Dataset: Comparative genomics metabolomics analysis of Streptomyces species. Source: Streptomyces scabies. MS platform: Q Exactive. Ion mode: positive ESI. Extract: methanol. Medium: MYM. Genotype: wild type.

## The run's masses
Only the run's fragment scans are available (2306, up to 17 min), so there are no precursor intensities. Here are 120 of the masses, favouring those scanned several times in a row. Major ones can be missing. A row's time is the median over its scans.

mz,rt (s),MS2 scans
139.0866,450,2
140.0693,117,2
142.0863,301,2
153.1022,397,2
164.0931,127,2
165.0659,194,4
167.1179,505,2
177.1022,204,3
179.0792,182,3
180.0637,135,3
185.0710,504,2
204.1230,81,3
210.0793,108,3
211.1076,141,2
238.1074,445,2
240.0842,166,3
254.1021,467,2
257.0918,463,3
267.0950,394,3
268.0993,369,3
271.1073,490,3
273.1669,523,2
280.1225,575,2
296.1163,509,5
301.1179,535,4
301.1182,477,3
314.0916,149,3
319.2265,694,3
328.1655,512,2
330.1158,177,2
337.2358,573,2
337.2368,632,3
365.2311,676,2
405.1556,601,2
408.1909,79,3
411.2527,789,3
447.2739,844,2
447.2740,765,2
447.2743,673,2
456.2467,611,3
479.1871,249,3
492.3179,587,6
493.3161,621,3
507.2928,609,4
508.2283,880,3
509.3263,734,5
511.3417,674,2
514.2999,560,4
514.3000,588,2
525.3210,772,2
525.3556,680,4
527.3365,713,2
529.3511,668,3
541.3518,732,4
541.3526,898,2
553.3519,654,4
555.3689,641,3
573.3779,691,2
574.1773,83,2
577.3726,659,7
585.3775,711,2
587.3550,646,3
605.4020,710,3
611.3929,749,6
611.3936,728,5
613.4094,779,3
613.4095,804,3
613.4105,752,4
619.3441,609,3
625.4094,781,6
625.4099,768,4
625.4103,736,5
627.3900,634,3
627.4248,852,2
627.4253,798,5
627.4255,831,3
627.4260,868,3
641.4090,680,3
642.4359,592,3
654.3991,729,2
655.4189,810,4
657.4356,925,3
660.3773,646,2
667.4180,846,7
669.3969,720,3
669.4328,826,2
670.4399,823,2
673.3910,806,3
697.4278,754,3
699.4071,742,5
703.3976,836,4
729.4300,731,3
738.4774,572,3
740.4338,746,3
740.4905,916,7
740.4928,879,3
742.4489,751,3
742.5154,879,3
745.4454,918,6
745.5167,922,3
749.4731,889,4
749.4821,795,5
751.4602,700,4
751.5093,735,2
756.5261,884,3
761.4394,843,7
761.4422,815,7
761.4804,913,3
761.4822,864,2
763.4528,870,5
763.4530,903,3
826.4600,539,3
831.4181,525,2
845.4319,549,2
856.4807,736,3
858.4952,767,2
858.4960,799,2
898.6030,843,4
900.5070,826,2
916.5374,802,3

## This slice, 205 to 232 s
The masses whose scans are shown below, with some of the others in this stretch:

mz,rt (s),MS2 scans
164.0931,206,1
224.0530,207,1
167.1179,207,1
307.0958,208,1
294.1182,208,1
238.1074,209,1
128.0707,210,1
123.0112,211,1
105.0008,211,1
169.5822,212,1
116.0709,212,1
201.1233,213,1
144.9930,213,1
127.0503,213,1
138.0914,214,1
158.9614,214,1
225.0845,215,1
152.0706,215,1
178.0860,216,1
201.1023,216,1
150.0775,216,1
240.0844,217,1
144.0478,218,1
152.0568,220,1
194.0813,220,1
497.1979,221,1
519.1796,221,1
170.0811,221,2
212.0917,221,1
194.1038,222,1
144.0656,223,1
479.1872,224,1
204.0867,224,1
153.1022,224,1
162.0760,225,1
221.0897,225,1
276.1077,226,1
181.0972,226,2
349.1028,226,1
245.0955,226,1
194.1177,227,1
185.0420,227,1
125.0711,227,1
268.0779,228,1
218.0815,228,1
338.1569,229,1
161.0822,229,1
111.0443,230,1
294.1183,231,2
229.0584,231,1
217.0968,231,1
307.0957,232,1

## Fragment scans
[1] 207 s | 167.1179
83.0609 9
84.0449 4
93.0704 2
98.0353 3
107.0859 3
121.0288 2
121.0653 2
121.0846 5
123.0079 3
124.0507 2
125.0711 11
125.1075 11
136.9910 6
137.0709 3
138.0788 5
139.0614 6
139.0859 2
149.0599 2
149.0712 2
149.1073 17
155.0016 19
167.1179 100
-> C9H15N2O+; most likely C9H14N2O as [M+H]+. No structure assigned. Confidence 0.70.
Peak formulas, by exact mass:
- 167.1179 C9H15N2O+ (precursor)
- 149.1073 C9H13N2+ (H2O lost)
- 139.0859 C7H11N2O+ (C2H4 lost)
- 138.0788 C7H10N2O+•
- 137.0709 C7H9N2O+ (C2H6 lost)
- 125.1075 C7H13N2+ (C2H2O lost)
- 125.0711 C6H9N2O+ (C3H6 lost)
- 121.0653 C8H9O+ (CH6N2 lost)
- 107.0859 C8H11+ (CH4N2O lost)
- 93.0704 C7H9+ (C2H6N2O lost)
- 84.0449 C4H6NO+ (C5H9N lost)
- 83.0609 C4H7N2+ (C5H8O lost)

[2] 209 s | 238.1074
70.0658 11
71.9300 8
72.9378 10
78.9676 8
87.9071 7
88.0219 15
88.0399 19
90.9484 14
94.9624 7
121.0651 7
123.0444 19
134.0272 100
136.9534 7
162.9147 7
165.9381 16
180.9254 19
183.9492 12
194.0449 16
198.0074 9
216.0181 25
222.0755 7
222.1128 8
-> Ion formula probably C12H16NO4+. A better scan would help confirm this. Some main peaks are unassigned, so the spectrum may be mixed.

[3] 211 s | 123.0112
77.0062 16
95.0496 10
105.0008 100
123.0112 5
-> C3H7O3S+; most likely C3H6O3S as [M+H]+. No structure assigned. Confidence 0.97.
Peak formulas, by exact mass:
- 123.0112 C3H7O3S+ (precursor)
- 105.0008 C3H5O2S+ (H2O lost)
- 77.0062 C2H5OS+ (CH2O2 lost)

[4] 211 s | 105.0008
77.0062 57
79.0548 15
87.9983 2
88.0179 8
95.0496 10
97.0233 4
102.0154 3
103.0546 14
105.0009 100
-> Comes out with scan 3, and together they fit one molecule, C3H6O3S, as [M+H]+ there and [M+H-H2O]+ here. The ion is then C3H5O2S+.
Peak formulas, by exact mass:
- 105.0009 C3H5O2S+ (precursor)
- 77.0062 C2H5OS+ (CO lost)

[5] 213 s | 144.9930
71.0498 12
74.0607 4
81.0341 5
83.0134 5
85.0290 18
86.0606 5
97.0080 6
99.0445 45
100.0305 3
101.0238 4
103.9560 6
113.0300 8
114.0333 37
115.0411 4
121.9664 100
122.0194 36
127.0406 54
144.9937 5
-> Comes out with scan 3, and together they fit one molecule, C3H6O3S, as [M+H]+ there and [M+Na]+ here. So this ion is probably C3H6NaO3S+.

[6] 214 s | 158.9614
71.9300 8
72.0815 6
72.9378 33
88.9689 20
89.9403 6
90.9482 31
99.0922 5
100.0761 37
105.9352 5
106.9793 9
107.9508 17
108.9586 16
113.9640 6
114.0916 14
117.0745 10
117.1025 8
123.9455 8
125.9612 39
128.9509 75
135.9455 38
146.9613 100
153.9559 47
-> Likely salt cluster ion. Confidence 0.80.

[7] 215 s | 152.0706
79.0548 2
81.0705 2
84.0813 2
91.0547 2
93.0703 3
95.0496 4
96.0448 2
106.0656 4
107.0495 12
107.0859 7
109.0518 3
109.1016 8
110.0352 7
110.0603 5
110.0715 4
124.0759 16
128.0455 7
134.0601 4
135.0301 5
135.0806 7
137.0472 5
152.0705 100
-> C8H10NO2+; most likely C8H9NO2 as [M+H]+. No structure assigned. Confidence 0.88.
Peak formulas, by exact mass:
- 152.0705 C8H10NO2+ (precursor)
- 137.0472 C7H7NO2+•
- 134.0601 C8H8NO+ (H2O lost)
- 124.0759 C7H10NO+ (CO lost)
- 110.0603 C6H8NO+ (C2H2O lost)
- 107.0495 C7H7O+ (CH3NO lost)
- 106.0656 C7H8N+ (CH2O2 lost)
- 96.0448 C5H6NO+ (C3H4O lost)
- 95.0496 C6H7O+ (C2H3NO lost)
- 93.0703 C7H9+ (CHNO2 lost)
- 91.0547 C7H7+ (CH3NO2 lost)
- 81.0705 C6H9+ (C2HNO2 lost)
- 79.0548 C6H7+ (C2H3NO2 lost)
Candidates for C8H9NO2 [M+H]+, with the chance of each:
- 1,2,3,6-Tetrahydrophthalimide, O=C1NC(=O)C2CC=CCC12 0.33
- 4,5,6,7-tetrahydroisoindole-1,3-dione, O=C1NC(=O)C2=C1CCCC2 0.17
- none of these 0.50

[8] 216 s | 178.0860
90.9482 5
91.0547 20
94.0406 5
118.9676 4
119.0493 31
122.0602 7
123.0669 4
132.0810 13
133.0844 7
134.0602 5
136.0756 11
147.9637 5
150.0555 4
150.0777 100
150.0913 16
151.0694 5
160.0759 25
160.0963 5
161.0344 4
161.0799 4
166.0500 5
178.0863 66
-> Ion formula probably C10H12NO2+. Confidence 0.79.
Peak formulas, by exact mass:
- 178.0863 C10H12NO2+ (precursor)
- 160.0759 C10H10NO+ (H2O lost)
- 150.0913 C9H12NO+ (CO lost)
- 150.0555 C8H8NO2+ (C2H4 lost)
- 136.0756 C8H10NO+ (C2H2O lost)
- 134.0602 C8H8NO+ (C2H4O lost)
- 132.0810 C9H10N+ (CH2O2 lost)
- 122.0602 C7H8NO+ (C3H4O lost)
- 119.0493 C8H7O+ (C2H5NO lost)
- 91.0547 C7H7+ (C3H5NO2 lost)

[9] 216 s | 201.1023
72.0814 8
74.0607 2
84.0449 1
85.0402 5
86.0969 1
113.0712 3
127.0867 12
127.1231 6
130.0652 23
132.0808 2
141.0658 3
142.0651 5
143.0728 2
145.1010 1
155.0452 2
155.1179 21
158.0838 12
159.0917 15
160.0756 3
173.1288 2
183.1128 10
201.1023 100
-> Tentatively N-(quinolin-4-ylmethyl)acetamide, CC(=O)NCc1ccnc2ccccc12 or a related isomer (C12H12N2O, [M+H]+). Confidence 0.50.
Peak formulas, by exact mass:
- 201.1023 C12H13N2O+ (precursor)
- 160.0756 C10H10NO+ (C2H3N lost)
- 159.0917 C10H11N2+ (C2H2O lost)
- 158.0838 C10H10N2+•
- 145.1010 C11H13+ (CN2O lost)
- 142.0651 C10H8N+ (C2H5NO lost)
- 132.0808 C9H10N+ (C3H3NO lost)
- 130.0652 C9H8N+ (C3H5NO lost)
- 113.0712 C5H9N2O+ (C7H4 lost)
- 85.0402 C3H5N2O+
- 84.0449 C4H6NO+
- 74.0607 C3H8NO+
Candidates for C12H12N2O [M+H]+, with the chance of each:
- N-(quinolin-4-ylmethyl)acetamide, CC(=O)NCc1ccnc2ccccc12 0.35
- none of these 0.65

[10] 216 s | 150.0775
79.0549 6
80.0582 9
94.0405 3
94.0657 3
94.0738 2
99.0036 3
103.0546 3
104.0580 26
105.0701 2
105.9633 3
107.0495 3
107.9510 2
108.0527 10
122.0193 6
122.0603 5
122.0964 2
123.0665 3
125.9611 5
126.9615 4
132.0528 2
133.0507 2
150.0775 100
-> Ion formula probably C6H8N5+. A better scan would help confirm this.

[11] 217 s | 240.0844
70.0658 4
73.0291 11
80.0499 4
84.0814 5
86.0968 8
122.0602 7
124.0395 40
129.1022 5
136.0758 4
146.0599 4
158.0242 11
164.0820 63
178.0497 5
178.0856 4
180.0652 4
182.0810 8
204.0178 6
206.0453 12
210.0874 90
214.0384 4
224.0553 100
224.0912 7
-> Ion formula probably C9H15NNaO5+. This ion alone may not settle the call.

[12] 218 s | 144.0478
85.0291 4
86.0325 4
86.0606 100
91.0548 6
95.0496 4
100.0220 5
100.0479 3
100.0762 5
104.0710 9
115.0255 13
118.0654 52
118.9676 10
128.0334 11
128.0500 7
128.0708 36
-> Ion formula probably C6H10NOS+. Some main peaks are unassigned, so the spectrum may be mixed.

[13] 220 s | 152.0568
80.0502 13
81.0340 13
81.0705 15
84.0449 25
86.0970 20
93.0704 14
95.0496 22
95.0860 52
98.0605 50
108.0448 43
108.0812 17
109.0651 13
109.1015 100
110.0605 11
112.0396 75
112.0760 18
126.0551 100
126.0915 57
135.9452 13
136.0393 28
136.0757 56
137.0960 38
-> Ion formula probably C5H6N5O+. A better scan would help confirm this. Some main peaks are unassigned, so the spectrum may be mixed.

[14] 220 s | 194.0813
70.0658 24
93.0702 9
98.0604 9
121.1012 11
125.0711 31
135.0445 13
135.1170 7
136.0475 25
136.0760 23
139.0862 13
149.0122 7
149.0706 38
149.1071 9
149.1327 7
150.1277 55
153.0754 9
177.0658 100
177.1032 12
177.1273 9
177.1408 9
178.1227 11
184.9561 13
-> The ion is C10H12NO3+. A better scan would help confirm this. Some main peaks are unassigned, so the spectrum may be mixed.

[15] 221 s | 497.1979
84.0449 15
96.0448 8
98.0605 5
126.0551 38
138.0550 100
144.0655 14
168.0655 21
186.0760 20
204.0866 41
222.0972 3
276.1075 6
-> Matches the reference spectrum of (NAG)(NAM)-None. Formula C19H32N2O13, ion [M+H]+, structure CC(=O)NC1C(OC2C(CO)OC(O)C(NC(C)=O)C2OC(C)C(=O)O)OC(CO)C(O)C1O. (Organic oxygen compounds / Organooxygen compounds).
Peak formulas, by exact mass:
- 276.1075 C11H18NO7+
- 204.0866 C8H14NO5+ HexNAc oxonium
- 186.0760 C8H12NO4+
- 168.0655 C8H10NO3+
- 144.0655 C6H10NO3+
- 138.0550 C7H8NO2+
- 126.0551 C6H8NO2+
- 98.0605 C5H8NO+
- 84.0449 C4H6NO+

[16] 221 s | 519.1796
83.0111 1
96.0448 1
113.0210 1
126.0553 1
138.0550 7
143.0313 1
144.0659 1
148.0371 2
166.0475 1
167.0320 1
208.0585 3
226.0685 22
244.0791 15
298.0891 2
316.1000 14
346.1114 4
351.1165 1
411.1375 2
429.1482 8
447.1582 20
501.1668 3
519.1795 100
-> Appears at about the same time as scan 15, and the two masses fit one molecule, C19H32N2O13, as [M+H]+ there and [M+Na]+ here. [M+Na]+ of C19H32N2O13, probably (NAG)(NAM)-None, CC(=O)NC1C(OC2C(CO)OC(O)C(NC(C)=O)C2OC(C)C(=O)O)OC(CO)C(O)C1O. Confidence 0.75. Likely class: Organooxygen compounds.
Peak formulas, by exact mass:
- 519.1795 C19H32N2NaO13+ (precursor)
- 447.1582 C16H28N2NaO11+ (C3H4O2 lost)
- 429.1482 C16H26N2NaO10+ (C3H6O3 lost)
- 411.1375 C16H24N2NaO9+
- 351.1165 C14H20N2NaO7+
- 346.1114 C12H21NNaO9+
- 316.1000 C11H19NNaO8+
- 244.0791 C8H15NNaO6+
- 226.0685 C8H13NNaO5+
- 208.0585 C8H11NNaO4+
- 167.0320 C6H8NaO4+
- 166.0475 C6H9NNaO3+
- 148.0371 C6H7NNaO2+
- 144.0659 C6H10NO3+
- 143.0313 C4H8NaO4+
- 138.0550 C7H8NO2+
- 126.0553 C6H8NO2+
- 113.0210 C3H6NaO3+
- 96.0448 C5H6NO+
Candidates for C19H32N2O13 [M+Na]+, with the chance of each:
- (NAG)(NAM)-None, CC(=O)NC1C(OC2C(CO)OC(O)C(NC(C)=O)C2OC(C)C(=O)O)OC(CO)C(O)C1O 0.75
- CC(=O)NC(C=O)C(OC(C)C(=O)O)C(OC1OC(CO)C(O)C(O)C1NC(C)=O)C(O)CO 0.10
- beta-MurNAc-(1->4)-GlcpNAc, CC(=O)NC1C(O)OC(CO)C(OC2OC(CO)C(O)C(OC(C)C(=O)O)C2NC(C)=O)C1O 0.03
- none of these 0.12

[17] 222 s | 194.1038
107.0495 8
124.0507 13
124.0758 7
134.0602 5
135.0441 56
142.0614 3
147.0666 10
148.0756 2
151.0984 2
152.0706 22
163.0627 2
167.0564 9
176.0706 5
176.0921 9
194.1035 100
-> Ion formula probably C8H12N5O+.

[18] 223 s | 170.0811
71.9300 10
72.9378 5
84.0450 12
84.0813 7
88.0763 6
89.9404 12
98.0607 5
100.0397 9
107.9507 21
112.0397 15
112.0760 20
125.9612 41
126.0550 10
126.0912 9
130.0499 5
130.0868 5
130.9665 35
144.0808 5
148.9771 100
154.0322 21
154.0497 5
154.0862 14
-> Ion formula probably C8H12NO3+. Some main peaks are unassigned, so the spectrum may be mixed.

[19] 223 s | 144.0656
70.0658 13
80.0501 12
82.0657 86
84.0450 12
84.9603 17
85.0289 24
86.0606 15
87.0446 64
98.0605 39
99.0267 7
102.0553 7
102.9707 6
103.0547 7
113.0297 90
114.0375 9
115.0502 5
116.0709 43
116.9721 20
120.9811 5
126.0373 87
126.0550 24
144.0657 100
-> The ion is C6H10NO3+. Confidence 1.00.
Peak formulas, by exact mass:
- 144.0657 C6H10NO3+ (precursor)
- 126.0550 C6H8NO2+ (H2O lost)
- 116.0709 C5H10NO2+ (CO lost)
- 102.0553 C4H8NO2+ (C2H2O lost)
- 98.0605 C5H8NO+ (CH2O2 lost)
- 87.0446 C4H7O2+ (C2H3NO lost)
- 86.0606 C4H8NO+ (C2H2O2 lost)
- 85.0289 C4H5O2+ (C2H5NO lost)
- 84.0450 C4H6NO+ (C2H4O2 lost)
- 82.0657 C5H8N+ (CH2O3 lost)
- 80.0501 C5H6N+ (CH2O2 + H2O lost)
- 70.0658 C4H8N+ (C2H2O3 lost)

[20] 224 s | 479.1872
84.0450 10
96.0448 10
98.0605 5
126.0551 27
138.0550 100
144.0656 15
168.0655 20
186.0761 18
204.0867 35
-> Appears at about the same time as scan 15, and together they fit one molecule, C19H32N2O13, as [M+H]+ there and [M+H-H2O]+ here. [M+H-H2O]+ of C19H32N2O13; probably (NAG)(NAM)-None, CC(=O)NC1C(OC2C(CO)OC(O)C(NC(C)=O)C2OC(C)C(=O)O)OC(CO)C(O)C1O or a near isomer. Confidence 0.82. Likely class: Organooxygen compounds.
Peak formulas, by exact mass:
- 204.0867 C8H14NO5+
- 186.0761 C8H12NO4+
- 168.0655 C8H10NO3+
- 144.0656 C6H10NO3+
- 138.0550 C7H8NO2+
- 126.0551 C6H8NO2+
- 98.0605 C5H8NO+
- 96.0448 C5H6NO+
- 84.0450 C4H6NO+
Candidates, with the chance of each:
- (NAG)(NAM)-None, CC(=O)NC1C(OC2C(CO)OC(O)C(NC(C)=O)C2OC(C)C(=O)O)OC(CO)C(O)C1O as [M+H-H2O]+ 0.26
- (NAG)(anNAM)-None, CC(=O)NC1C(OC2C3COC(O3)C(NC(C)=O)C2OC(C)C(=O)O)OC(CO)C(O)C1O as [M+H]+ 0.07
- beta-MurNAc-(1->4)-GlcpNAc, CC(=O)NC1C(O)OC(CO)C(OC2OC(CO)C(O)C(OC(C)C(=O)O)C2NC(C)=O)C1O as [M+H-H2O]+ 0.07
- CC(=O)NC1C(OC(=O)C(C)OC2C(O)C(CO)OC(O)C2NC(C)=O)OC(CO)C(O)C1O as [M+H-H2O]+ 0.03
- none of these 0.57

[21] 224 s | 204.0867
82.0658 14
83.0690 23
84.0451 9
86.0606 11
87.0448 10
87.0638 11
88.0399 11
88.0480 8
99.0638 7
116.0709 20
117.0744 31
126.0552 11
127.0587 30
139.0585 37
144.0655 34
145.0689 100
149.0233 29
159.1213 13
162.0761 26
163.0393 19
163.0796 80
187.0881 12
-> The ion is C8H14NO5+. A better scan would help confirm this. Some main peaks are unassigned, so the spectrum may be mixed.

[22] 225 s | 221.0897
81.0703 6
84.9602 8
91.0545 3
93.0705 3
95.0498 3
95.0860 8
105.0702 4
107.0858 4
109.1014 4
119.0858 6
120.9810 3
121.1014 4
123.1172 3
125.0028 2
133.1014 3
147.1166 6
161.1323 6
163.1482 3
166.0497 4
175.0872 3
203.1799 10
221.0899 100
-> Ion formula probably C9H14N2NaO3+. This ion alone may not settle the call.

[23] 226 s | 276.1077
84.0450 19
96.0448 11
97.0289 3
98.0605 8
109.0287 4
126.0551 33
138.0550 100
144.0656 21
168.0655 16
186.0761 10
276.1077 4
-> [M+H-H2O]+ of C11H19NO8, probably N-Acetylmuramic Acid, CC(=O)NC1C(O)OC(CO)C(O)C1OC(C)C(=O)O. Confidence 0.77. Likely class: Organooxygen compounds.
Peak formulas, by exact mass:
- 276.1077 C11H18NO7+ (precursor)
- 186.0761 C8H12NO4+ (C3H6O3 lost)
- 168.0655 C8H10NO3+
- 144.0656 C6H10NO3+
- 138.0550 C7H8NO2+
- 126.0551 C6H8NO2+
- 109.0287 C6H5O2+
- 98.0605 C5H8NO+
- 96.0448 C5H6NO+
- 84.0450 C4H6NO+
Candidates, with the chance of each:
- N-Acetylmuramic Acid, CC(=O)NC1C(O)OC(CO)C(O)C1OC(C)C(=O)O as [M+H-H2O]+ 0.77
- CC(O)=NC1C2OCC(O2)C(O)C1OC(C)C(=O)O as [M+H]+ 0.13
- none of these 0.10

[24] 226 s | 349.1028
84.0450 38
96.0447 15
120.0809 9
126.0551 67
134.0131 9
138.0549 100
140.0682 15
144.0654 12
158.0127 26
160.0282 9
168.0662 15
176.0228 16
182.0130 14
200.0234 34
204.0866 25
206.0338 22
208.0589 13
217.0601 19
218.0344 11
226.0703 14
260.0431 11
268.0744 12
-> Losses from the precursor: C5H8O4 to 217.0601. Small ions: 168.0662 C8H10NO3+, 144.0654 C6H10NO3+, 138.0549 C7H8NO2+, 126.0551 C6H8NO2+, 120.0809 C8H10N+, 96.0447 C5H6NO+, 84.0450 C4H6NO+. Commonly read as 84.0450 (glutamate or glutamine fragment), though other structures fit.

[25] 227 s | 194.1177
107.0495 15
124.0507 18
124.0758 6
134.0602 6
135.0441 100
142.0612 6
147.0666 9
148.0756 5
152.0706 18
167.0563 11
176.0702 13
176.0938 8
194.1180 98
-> C11H16NO2+; most likely C11H15NO2 as [M+H]+. No structure assigned. A better scan would help confirm this. Confidence 0.77.
Peak formulas, by exact mass:
- 194.1180 C11H16NO2+ (precursor)
- 152.0706 C8H10NO2+ (C3H6 lost)
- 148.0756 C9H10NO+ (C2H6O lost)
- 135.0441 C8H7O2+ (C3H9N lost)
- 134.0602 C8H8NO+ (C3H8O lost)
- 124.0758 C7H10NO+ (C4H6O lost)
- 107.0495 C7H7O+ (C4H9NO lost)

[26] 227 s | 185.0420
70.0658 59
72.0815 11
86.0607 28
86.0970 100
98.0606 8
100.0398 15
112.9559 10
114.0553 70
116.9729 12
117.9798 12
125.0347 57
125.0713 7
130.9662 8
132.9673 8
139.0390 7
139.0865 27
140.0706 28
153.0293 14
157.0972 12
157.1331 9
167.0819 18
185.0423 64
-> Likely inorganic or metal-containing ion. A better scan would help confirm this. Confidence 0.78.

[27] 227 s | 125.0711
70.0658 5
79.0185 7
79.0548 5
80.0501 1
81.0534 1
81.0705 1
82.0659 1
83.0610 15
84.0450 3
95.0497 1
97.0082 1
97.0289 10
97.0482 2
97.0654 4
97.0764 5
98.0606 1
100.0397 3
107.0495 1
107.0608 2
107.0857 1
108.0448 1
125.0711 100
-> The ion is C6H9N2O+. Confidence 0.98.
Peak formulas, by exact mass:
- 125.0711 C6H9N2O+ (precursor)
- 108.0448 C6H6NO+ (NH3 lost)
- 107.0608 C6H7N2+ (H2O lost)
- 98.0606 C5H8NO+ (HCN lost)
- 97.0764 C5H9N2+ (CO lost)
- 84.0450 C4H6NO+ (C2H3N lost)
- 83.0610 C4H7N2+ (C2H2O lost)
- 82.0659 C5H8N+ (HNCO lost)
- 80.0501 C5H6N+ (CH3NO lost)
- 79.0185 C5H3O+ (CH6N2 lost)
- 70.0658 C4H8N+ (C2HNO lost)

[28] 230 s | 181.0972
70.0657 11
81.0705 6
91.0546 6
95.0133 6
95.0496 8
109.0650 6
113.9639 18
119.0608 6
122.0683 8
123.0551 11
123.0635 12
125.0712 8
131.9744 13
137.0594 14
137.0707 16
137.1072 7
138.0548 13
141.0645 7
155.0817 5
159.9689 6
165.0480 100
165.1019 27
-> Ion formula probably C9H13N2O2+. A better scan would help confirm this. Some main peaks are unassigned, so the spectrum may be mixed.

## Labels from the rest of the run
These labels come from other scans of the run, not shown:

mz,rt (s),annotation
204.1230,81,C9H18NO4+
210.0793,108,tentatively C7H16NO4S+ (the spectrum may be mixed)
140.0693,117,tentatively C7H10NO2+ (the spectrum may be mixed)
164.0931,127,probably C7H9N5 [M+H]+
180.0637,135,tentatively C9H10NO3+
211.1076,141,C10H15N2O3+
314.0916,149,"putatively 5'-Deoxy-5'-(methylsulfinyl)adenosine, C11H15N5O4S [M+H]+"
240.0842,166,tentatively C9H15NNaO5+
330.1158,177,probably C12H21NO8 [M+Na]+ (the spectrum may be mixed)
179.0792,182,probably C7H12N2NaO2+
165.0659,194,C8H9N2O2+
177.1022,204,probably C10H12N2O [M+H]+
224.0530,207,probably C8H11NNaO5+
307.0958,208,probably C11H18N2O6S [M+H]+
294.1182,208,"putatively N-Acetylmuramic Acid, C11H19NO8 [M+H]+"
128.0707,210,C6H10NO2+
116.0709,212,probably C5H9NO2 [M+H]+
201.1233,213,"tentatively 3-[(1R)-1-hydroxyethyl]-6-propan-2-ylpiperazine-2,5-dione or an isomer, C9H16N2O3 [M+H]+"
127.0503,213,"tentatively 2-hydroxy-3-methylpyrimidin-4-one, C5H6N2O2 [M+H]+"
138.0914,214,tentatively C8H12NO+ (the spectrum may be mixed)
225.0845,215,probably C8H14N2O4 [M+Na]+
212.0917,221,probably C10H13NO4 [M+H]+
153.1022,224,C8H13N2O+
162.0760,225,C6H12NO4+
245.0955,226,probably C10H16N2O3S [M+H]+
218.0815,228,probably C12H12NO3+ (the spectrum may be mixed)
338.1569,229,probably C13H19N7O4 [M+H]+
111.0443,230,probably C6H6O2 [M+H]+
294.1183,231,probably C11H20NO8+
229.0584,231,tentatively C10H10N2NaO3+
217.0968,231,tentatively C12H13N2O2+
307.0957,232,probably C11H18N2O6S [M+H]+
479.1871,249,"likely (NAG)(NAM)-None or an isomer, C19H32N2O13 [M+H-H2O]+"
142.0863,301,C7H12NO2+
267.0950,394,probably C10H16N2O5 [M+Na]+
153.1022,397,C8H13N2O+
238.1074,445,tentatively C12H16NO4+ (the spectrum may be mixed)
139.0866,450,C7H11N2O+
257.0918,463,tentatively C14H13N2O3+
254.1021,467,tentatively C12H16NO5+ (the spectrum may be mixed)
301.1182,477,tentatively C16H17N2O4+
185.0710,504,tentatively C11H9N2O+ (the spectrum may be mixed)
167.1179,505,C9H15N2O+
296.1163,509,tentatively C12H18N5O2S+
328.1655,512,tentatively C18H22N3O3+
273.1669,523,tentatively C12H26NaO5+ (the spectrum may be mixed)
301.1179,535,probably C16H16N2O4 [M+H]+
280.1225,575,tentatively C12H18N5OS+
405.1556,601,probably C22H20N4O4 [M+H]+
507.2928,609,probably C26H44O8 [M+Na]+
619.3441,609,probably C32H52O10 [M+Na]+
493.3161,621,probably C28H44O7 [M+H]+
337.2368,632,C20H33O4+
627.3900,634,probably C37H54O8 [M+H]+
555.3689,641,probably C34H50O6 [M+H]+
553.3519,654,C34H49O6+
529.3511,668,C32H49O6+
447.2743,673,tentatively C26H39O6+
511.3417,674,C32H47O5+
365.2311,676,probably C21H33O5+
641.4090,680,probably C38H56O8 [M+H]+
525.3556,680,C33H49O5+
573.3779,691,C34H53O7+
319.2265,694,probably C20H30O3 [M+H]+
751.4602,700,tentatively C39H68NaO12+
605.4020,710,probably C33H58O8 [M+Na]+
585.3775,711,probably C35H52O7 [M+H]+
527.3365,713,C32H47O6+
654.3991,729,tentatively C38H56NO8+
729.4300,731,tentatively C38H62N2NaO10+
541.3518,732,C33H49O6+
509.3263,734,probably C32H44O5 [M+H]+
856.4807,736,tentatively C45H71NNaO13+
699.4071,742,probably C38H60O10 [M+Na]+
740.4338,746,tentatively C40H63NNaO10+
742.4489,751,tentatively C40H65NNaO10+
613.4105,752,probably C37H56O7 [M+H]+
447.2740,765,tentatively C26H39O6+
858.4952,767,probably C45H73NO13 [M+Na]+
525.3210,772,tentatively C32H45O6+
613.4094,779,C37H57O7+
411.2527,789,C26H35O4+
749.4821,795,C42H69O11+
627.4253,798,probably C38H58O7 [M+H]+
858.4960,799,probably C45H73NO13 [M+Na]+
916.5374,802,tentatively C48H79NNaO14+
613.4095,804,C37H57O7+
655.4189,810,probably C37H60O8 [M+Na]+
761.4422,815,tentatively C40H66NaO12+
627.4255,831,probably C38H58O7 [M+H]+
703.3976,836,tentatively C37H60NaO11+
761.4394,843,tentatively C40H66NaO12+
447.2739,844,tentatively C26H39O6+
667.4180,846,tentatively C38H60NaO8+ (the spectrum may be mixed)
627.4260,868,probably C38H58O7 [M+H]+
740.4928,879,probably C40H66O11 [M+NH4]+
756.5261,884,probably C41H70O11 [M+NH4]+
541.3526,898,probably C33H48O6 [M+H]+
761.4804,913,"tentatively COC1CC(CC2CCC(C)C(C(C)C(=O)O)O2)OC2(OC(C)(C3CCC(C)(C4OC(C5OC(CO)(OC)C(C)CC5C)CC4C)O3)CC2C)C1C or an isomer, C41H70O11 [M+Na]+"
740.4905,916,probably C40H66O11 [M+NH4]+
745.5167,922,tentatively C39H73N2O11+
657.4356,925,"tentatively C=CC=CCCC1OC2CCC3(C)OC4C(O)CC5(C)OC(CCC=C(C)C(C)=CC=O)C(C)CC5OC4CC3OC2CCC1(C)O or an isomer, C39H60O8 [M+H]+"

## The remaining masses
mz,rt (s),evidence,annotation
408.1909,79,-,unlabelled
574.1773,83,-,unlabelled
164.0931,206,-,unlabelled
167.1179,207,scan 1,probably C9H14N2O [M+H]+
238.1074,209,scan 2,tentatively C12H16NO4+ (the spectrum may be mixed)
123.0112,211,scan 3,probably C3H6O3S [M+H]+
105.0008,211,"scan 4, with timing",probably [M+H-H2O]+ of the molecule that gives 123.0112 (C3H6O3S)
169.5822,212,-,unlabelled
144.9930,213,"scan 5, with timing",probably [M+Na]+ of the molecule that gives 123.0112 (C3H6O3S)
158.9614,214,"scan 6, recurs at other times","probably a salt cluster ion (perhaps background, or a peak's tail)"
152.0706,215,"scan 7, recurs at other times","probably C8H9NO2 [M+H]+ (perhaps background, or a peak's tail)"
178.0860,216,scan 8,tentatively C10H12NO2+
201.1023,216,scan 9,"tentatively N-(quinolin-4-ylmethyl)acetamide or an isomer, C12H12N2O [M+H]+"
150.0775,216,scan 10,tentatively C6H8N5+
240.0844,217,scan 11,tentatively C9H15NNaO5+
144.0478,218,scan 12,tentatively C6H10NOS+ (the spectrum may be mixed)
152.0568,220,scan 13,tentatively C5H6N5O+ (the spectrum may be mixed)
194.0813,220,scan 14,probably C10H12NO3+ (the spectrum may be mixed)
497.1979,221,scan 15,"putatively (NAG)(NAM)-None, C19H32N2O13 [M+H]+"
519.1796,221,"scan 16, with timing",probably [M+Na]+ of the molecule that gives 497.1979 (putatively (NAG)(NAM)-None)
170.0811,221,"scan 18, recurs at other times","tentatively C8H12NO3+ (the spectrum may be mixed) (perhaps background, or a peak's tail)"
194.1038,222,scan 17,tentatively C8H12N5O+
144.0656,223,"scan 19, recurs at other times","C6H10NO3+ (perhaps background, or a peak's tail)"
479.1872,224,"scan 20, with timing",probably [M+H-H2O]+ of the molecule that gives 497.1979 (putatively (NAG)(NAM)-None)
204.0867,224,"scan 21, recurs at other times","probably C8H14NO5+ (the spectrum may be mixed) (perhaps background, or a peak's tail)"
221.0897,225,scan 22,tentatively C9H14N2NaO3+
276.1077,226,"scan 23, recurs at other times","likely N-Acetylmuramic Acid, C11H19NO8 [M+H-H2O]+ (perhaps background, or a peak's tail)"
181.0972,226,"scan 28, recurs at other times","tentatively C9H13N2O2+ (the spectrum may be mixed) (perhaps background, or a peak's tail)"
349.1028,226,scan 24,unlabelled
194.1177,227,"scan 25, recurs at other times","probably C11H15NO2 [M+H]+ (perhaps background, or a peak's tail)"
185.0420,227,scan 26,probably an inorganic or metal-containing ion
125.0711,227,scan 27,C6H9N2O+
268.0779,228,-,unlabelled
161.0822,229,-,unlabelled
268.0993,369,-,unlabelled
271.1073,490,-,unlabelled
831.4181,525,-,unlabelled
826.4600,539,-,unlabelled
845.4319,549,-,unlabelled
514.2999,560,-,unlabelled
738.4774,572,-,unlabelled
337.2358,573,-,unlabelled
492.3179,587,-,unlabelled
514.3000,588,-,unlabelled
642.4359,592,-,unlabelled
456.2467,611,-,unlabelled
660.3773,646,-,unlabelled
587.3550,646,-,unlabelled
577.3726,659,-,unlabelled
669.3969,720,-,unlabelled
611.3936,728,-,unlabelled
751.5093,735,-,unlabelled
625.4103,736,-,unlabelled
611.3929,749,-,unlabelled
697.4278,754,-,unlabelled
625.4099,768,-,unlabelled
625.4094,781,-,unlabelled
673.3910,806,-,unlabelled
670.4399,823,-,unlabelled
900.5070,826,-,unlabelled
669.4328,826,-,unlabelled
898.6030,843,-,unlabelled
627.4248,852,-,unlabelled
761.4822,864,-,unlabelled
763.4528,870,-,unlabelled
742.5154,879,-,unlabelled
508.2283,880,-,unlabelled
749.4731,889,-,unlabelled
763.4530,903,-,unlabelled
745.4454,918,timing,probably [M+Na]+ of the molecule that gives 740.4905 (C40H66O11)

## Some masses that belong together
- At 211 s, 3 masses probably come from one molecule, C3H6O3S: 123.0112 [M+H]+, 144.9930 [M+Na]+ and 105.0008 [M+H-H2O]+.
- At 221 s, 3 masses probably come from one molecule, putatively (NAG)(NAM)-None (C19H32N2O13): 497.1979 [M+H]+, 519.1796 [M+Na]+ and 479.1872 [M+H-H2O]+.
- At 916 s, 2 masses probably come from one molecule, C40H66O11: 740.4905 [M+NH4]+ and 745.4454 [M+Na]+.